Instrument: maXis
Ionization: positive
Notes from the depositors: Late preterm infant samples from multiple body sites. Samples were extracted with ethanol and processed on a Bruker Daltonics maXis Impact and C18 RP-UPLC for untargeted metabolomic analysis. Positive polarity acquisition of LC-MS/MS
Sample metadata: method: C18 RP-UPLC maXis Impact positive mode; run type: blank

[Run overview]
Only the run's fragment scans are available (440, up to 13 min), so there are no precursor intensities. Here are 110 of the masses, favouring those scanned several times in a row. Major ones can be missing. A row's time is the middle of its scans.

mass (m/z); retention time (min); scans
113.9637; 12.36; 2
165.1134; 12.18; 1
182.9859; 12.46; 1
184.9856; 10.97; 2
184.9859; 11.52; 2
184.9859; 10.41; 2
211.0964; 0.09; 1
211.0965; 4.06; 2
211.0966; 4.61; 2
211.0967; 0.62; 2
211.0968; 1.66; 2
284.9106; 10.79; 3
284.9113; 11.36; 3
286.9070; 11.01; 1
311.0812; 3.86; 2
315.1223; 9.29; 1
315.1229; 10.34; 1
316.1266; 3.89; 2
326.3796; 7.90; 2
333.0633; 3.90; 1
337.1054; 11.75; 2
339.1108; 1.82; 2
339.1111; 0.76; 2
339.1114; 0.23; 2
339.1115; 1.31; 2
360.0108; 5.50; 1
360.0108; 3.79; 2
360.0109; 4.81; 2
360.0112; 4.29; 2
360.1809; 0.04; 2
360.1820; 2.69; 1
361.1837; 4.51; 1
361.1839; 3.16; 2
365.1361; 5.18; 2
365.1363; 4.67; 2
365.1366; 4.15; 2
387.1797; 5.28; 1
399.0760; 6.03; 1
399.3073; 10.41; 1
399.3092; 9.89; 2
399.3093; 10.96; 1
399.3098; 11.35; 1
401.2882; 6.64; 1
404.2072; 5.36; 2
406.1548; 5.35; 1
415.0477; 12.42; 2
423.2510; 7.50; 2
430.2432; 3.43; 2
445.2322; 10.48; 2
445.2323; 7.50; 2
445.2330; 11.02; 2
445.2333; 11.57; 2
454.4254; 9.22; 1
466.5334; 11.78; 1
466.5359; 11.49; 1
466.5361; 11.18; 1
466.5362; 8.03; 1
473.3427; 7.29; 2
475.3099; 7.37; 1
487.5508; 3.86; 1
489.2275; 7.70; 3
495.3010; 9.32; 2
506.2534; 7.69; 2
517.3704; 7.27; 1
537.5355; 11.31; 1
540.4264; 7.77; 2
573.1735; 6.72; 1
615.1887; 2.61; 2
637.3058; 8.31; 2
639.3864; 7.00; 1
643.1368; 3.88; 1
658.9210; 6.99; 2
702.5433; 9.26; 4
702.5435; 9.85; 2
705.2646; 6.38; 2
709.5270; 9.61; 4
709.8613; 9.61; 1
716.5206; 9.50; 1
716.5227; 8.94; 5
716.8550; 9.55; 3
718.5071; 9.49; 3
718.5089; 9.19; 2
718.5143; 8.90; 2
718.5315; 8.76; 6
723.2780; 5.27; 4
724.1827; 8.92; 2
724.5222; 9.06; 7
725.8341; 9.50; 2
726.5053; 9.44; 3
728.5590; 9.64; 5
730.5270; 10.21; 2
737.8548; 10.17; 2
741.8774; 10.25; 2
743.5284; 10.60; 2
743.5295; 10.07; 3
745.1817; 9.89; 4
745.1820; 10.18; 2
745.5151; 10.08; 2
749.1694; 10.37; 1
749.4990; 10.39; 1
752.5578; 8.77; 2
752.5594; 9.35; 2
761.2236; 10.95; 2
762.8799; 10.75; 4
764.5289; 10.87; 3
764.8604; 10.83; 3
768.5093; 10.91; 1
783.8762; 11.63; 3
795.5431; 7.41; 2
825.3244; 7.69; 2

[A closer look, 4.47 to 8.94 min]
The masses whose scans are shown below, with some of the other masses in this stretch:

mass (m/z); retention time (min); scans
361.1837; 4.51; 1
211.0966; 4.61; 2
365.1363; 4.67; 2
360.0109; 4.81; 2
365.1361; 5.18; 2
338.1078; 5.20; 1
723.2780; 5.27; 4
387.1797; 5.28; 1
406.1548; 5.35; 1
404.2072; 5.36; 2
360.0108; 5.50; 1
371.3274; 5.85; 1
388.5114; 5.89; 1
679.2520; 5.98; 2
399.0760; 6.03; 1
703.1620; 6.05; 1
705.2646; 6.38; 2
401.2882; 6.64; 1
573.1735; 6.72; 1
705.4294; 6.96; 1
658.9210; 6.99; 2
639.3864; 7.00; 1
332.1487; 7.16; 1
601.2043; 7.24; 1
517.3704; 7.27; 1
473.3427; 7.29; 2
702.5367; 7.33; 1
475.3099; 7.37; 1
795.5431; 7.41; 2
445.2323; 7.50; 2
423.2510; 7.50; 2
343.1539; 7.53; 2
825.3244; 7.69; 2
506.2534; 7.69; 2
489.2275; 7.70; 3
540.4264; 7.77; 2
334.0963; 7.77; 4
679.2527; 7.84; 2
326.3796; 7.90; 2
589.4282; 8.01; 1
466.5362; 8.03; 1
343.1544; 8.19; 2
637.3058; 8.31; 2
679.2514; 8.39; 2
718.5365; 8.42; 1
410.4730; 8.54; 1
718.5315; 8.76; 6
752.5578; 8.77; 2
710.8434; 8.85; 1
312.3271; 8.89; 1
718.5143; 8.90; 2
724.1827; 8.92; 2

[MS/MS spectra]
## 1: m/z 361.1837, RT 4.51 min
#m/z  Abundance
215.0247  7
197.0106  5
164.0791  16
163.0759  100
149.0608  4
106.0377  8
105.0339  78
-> [M+NH4]+ of C20H22O5; a weak lead is Di(propylene glycol) dibenzoate, CC(COCC(C)OC(=O)c1ccccc1)OC(=O)c1ccccc1 or something close to it. What was isolated is the M+1 isotope of that ion.

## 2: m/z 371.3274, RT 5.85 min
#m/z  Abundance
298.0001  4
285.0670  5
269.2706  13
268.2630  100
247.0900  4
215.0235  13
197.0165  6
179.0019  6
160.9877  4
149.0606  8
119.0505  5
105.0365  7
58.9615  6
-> Ion formula C21H43N2O3+; adduct and structure open. Class: Carboxylic acids and derivatives. A better scan would help confirm this.
Peak assignments: 268.2630 C17H34NO+ (C4H9NO2 lost); 149.0606 C9H9O2+; 119.0505 C8H7O+

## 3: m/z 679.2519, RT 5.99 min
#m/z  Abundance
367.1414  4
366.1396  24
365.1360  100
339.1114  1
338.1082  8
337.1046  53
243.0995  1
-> Candidate ion formulas, none certain: C40H39O10+ 0.14. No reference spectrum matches.

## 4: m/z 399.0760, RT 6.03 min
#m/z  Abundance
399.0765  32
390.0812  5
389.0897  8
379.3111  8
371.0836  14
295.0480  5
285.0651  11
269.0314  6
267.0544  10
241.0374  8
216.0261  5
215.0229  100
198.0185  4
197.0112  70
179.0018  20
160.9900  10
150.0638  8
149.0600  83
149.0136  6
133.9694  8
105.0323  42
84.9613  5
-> Precursor loses CO to 371.0836. Candidate ion formulas, none certain: C18H15N4O5S+ 0.09. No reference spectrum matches.

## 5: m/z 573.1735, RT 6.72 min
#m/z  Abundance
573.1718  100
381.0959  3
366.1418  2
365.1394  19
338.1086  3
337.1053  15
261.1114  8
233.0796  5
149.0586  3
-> Likely formula C30H30O10 ([M+Na]+, ion C30H30NaO10+). A better scan would help confirm this.
Structure candidates for C30H30O10 [M+Na]+, most likely first: 0.13 O=C(OCCOCCOC(=O)c1ccccc1C(=O)OCCOCCOC(=O)c1ccccc1)c1ccccc1 (in silico); 0.87 other

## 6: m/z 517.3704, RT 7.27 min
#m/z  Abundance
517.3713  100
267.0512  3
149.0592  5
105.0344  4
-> [M+Na]+ of C26H54O8; a weak lead is Dodecylheptaglycol, CCCCCCCCCCCCOCCOCCOCCOCCOCCOCCOCCO or something close to it. A better scan would help confirm this.
Peak assignments: 517.3713 precursor; 105.0344 C7H5O+

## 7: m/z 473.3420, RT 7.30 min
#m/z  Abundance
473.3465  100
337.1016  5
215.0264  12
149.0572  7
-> Ion formula probably C26H49O7+. A better scan would help confirm this.

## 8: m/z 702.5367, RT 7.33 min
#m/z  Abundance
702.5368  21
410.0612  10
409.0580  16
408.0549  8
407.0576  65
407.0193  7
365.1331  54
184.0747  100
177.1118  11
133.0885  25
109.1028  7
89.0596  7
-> Low-mass fragments fit 109.1028 C8H13+, 89.0596 C4H9O2+. Formula: undetermined. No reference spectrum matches.

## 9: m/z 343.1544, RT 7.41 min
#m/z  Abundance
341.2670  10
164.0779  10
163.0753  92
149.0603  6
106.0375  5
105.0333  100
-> Tentatively Di(propylene glycol) dibenzoate, CC(COCC(C)OC(=O)c1ccccc1)OC(=O)c1ccccc1 (C20H22O5, [M+H]+). Class: Benzene and substituted derivatives.
Structure candidates for C20H22O5 [M+H]+, most likely first: 0.60 Di(propylene glycol) dibenzoate, CC(COCC(C)OC(=O)c1ccccc1)OC(=O)c1ccccc1; 0.11 2-(2-benzoyloxypropoxy)propyl benzoate, CC(COC(=O)c1ccccc1)OCC(C)OC(=O)c1ccccc1; 0.10 3-(3-benzoyloxypropoxy)propyl benzoate, O=C(OCCCOCCCOC(=O)c1ccccc1)c1ccccc1; 0.09 2-(1-benzoyloxypropan-2-yloxy)propyl benzoate, CC(COC(=O)c1ccccc1)OC(C)COC(=O)c1ccccc1; 0.10 other
Peak assignments: 163.0753 C10H11O2+ (C10H12O3 lost); 149.0603 C9H9O2+ (C11H14O3 lost); 105.0333 C7H5O+

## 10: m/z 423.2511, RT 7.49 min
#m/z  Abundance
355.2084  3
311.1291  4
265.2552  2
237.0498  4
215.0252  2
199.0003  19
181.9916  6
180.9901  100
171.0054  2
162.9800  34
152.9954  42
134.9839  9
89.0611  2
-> Tentatively dibutyl 2-dibutoxyphosphorylbutanedioate, CCCCOC(=O)CC(C(=O)OCCCC)P(=O)(OCCCC)OCCCC (C20H39O7P, [M+H]+). A better scan would help confirm this.
Structure candidates for C20H39O7P [M+H]+, most likely first: 0.58 dibutyl 2-dibutoxyphosphorylbutanedioate, CCCCOC(=O)CC(C(=O)OCCCC)P(=O)(OCCCC)OCCCC; 0.42 other
Peak assignments: 199.0003 C4H8O7P+; 180.9901 C4H6O6P+; 162.9800 C4H4O5P+; 152.9954 C3H6O5P+; 134.9839 C3H4O4P+

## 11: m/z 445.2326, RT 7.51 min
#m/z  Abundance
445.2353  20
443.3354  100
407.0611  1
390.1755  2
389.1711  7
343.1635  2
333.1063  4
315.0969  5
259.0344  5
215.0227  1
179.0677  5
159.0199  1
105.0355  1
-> Appears at about the same time as scan 10, and together they fit one molecule, C20H39O7P, as [M+H]+ there and [M+Na]+ here. That would make the ion C20H39NaO7P+.

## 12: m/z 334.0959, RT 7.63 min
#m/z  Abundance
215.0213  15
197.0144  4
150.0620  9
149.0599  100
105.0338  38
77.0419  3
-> Formula: undetermined. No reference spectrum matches.

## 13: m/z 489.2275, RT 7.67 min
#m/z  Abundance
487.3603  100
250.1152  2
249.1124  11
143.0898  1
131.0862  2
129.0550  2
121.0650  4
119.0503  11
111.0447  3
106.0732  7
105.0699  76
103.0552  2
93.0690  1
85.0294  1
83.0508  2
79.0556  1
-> Ion formula probably C30H33O6+. This ion alone may not settle the call.

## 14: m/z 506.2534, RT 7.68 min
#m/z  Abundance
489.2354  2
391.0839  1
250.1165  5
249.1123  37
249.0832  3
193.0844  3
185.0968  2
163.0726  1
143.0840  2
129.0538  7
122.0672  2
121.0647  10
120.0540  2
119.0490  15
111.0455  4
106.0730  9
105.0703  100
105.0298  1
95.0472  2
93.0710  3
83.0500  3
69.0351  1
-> [M+NH4]+ of C30H32O6; a weak lead is Cc1ccc(C2OCC(C3OC(c4ccc(C)cc4)OC4COC(c5ccc(C)cc5)OC43)O2)cc1 or something close to it.
Structure candidates for C30H32O6 [M+NH4]+, most likely first: 0.19 Cc1ccc(C2OCC(C3OC(c4ccc(C)cc4)OC4COC(c5ccc(C)cc5)OC43)O2)cc1; 0.81 other
Peak assignments: 249.1123 C14H17O4+; 129.0538 C6H9O3+; 121.0647 C8H9O+; 119.0490 C8H7O+; 111.0455 C6H7O2+; 105.0703 C8H9+

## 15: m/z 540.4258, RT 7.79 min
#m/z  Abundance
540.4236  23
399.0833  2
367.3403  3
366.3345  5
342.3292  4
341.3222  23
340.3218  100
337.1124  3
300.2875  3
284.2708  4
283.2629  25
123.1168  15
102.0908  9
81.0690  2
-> Likely formula C31H57NO6 ([M+H]+, ion C31H58NO6+). Class: Fatty Acyls.
Structure candidates for C31H57NO6 [M+H]+, most likely first: 0.23 CCCCCCCCCCCCCCCC(=O)OCCN1C(C)(C)CC(OC(=O)CCC(=O)O)CC1(C)C (in silico); 0.77 other
Peak assignments: 540.4236 precursor; 366.3345 C23H44NO2+ (C8H14O4 lost); 340.3218 C21H42NO2+; 283.2629 C18H35O2+; 123.1168 C9H15+; 102.0908 C5H12NO+

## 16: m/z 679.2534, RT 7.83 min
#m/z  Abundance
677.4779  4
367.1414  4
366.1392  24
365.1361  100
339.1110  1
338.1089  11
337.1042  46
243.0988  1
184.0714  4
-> Candidate ion formulas, none certain: C40H39O10+ 0.17. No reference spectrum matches.

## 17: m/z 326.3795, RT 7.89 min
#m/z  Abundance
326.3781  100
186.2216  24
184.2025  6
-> [M]+ of C22H48N; a weak lead is Didecyl-dimethylammonium, CCCCCCCCCC[N+](C)(C)CCCCCCCCCC or something close to it. Class: Organonitrogen compounds. A better scan would help confirm this.
Peak assignments: 326.3781 precursor; 186.2216 C12H28N+ (C10H20 lost)

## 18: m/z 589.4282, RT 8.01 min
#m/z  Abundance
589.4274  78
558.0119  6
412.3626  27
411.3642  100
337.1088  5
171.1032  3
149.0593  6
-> Ion formula probably C30H62NaO9+. This ion alone may not settle the call.

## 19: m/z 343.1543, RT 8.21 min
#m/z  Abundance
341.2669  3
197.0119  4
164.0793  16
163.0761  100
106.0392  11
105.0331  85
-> Tentatively Di(propylene glycol) dibenzoate, CC(COCC(C)OC(=O)c1ccccc1)OC(=O)c1ccccc1 (C20H22O5, [M+H]+). Class: Benzene and substituted derivatives.
Structure candidates for C20H22O5 [M+H]+, most likely first: 0.61 Di(propylene glycol) dibenzoate, CC(COCC(C)OC(=O)c1ccccc1)OC(=O)c1ccccc1; 0.11 2-(2-benzoyloxypropoxy)propyl benzoate, CC(COC(=O)c1ccccc1)OCC(C)OC(=O)c1ccccc1; 0.10 3-(3-benzoyloxypropoxy)propyl benzoate, O=C(OCCCOCCCOC(=O)c1ccccc1)c1ccccc1; 0.09 2-(1-benzoyloxypropan-2-yloxy)propyl benzoate, CC(COC(=O)c1ccccc1)OC(C)COC(=O)c1ccccc1; 0.09 other
Peak assignments: 163.0761 C10H11O2+ (C10H12O3 lost); 105.0331 C7H5O+

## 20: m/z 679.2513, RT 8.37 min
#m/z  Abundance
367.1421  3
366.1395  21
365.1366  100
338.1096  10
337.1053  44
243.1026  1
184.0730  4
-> Candidate ion formulas, none certain: C40H39O10+ 0.17. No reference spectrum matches.

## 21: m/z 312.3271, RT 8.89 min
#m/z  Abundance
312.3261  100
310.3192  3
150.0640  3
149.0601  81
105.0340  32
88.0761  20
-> Ion formula C20H42NO+; adduct and structure open. A better scan would help confirm this.

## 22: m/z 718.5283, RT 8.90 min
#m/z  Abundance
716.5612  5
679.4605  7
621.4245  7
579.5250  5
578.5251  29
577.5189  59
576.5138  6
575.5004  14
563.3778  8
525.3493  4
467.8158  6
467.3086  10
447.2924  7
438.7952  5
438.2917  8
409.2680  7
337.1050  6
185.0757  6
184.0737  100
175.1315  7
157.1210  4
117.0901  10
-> Ion formula probably C39H75NO8P+. What was isolated is the M+2 isotope of that ion.

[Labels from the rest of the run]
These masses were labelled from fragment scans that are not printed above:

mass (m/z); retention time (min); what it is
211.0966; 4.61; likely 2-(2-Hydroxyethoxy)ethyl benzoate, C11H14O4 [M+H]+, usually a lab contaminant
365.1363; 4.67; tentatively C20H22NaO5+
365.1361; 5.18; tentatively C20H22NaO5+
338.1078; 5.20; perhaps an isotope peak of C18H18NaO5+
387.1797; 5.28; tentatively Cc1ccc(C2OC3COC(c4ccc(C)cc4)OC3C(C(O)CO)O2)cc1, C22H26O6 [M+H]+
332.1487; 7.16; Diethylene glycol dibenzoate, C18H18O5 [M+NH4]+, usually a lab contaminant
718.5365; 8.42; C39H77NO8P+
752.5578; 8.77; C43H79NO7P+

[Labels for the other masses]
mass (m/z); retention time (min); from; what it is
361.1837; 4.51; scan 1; perhaps an isotope peak of C20H26NO5+
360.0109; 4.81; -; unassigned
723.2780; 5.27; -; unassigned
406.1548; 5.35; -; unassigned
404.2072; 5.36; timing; probably [M+NH4]+ of the molecule that gives 387.1797 (C22H26O6)
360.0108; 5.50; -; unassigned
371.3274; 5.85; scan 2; probably C21H43N2O3+
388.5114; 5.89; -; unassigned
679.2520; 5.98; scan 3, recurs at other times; unassigned (perhaps background, or a peak's tail)
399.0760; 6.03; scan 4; unassigned
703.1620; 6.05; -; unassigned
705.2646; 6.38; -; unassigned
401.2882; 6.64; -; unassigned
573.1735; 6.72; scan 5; probably C30H30O10 [M+Na]+
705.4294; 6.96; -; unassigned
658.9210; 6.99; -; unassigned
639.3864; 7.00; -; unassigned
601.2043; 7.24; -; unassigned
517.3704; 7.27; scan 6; tentatively Dodecylheptaglycol or an isomer, C26H54O8 [M+Na]+, usually a lab contaminant
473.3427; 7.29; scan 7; tentatively C26H49O7+
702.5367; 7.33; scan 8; unassigned
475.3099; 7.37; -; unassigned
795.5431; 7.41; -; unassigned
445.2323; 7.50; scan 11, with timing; probably [M+Na]+ of the molecule that gives 423.2510 (tentatively dibutyl 2-dibutoxyphosphorylbutanedioate), usually a lab contaminant
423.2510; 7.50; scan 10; tentatively dibutyl 2-dibutoxyphosphorylbutanedioate, C20H39O7P [M+H]+, usually a lab contaminant
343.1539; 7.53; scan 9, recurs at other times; tentatively Di(propylene glycol) dibenzoate, C20H22O5 [M+H]+, usually a lab contaminant (perhaps background, or a peak's tail)
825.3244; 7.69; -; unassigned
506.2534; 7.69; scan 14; tentatively Cc1ccc(C2OCC(C3OC(c4ccc(C)cc4)OC4COC(c5ccc(C)cc5)OC43)O2)cc1 or an isomer, C30H32O6 [M+NH4]+, usually a lab contaminant
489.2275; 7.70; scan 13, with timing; probably [M+H]+ of the molecule that gives 506.2534 (C30H32O6), usually a lab contaminant
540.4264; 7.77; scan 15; probably C31H57NO6 [M+H]+
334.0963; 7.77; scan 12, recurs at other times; unassigned (perhaps background, or a peak's tail)
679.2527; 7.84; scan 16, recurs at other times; unassigned (perhaps background, or a peak's tail)
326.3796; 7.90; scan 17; tentatively Didecyl-dimethylammonium or an isomer, C22H48N [M]+, usually a lab contaminant
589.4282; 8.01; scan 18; tentatively C30H62NaO9+
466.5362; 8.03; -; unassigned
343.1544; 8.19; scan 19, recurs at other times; tentatively Di(propylene glycol) dibenzoate, C20H22O5 [M+H]+, usually a lab contaminant (perhaps background, or a peak's tail)
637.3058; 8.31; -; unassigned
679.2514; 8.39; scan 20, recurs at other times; unassigned (perhaps background, or a peak's tail)
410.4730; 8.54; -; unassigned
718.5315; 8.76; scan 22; perhaps an isotope peak of C39H75NO8P+
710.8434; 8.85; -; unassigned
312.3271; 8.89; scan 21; probably C20H42NO+
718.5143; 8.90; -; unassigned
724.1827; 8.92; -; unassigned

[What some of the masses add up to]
- At 5.28 min, 2 masses probably come from one molecule, tentatively Cc1ccc(C2OC3COC(c4ccc(C)cc4)OC3C(C(O)CO)O2)cc1 (C22H26O6): 387.1797 [M+H]+ and 404.2072 [M+NH4]+.
- At 7.50 min, 2 masses probably come from one molecule, tentatively dibutyl 2-dibutoxyphosphorylbutanedioate (C20H39O7P), usually a lab contaminant: 423.2510 [M+H]+ and 445.2323 [M+Na]+.
- At 7.69 min, 2 masses probably come from one molecule, tentatively Cc1ccc(C2OCC(C3OC(c4ccc(C)cc4)OC4COC(c5ccc(C)cc5)OC43)O2)cc1 or an isomer (C30H32O6), usually a lab contaminant: 506.2534 [M+NH4]+ and 489.2275 [M+H]+.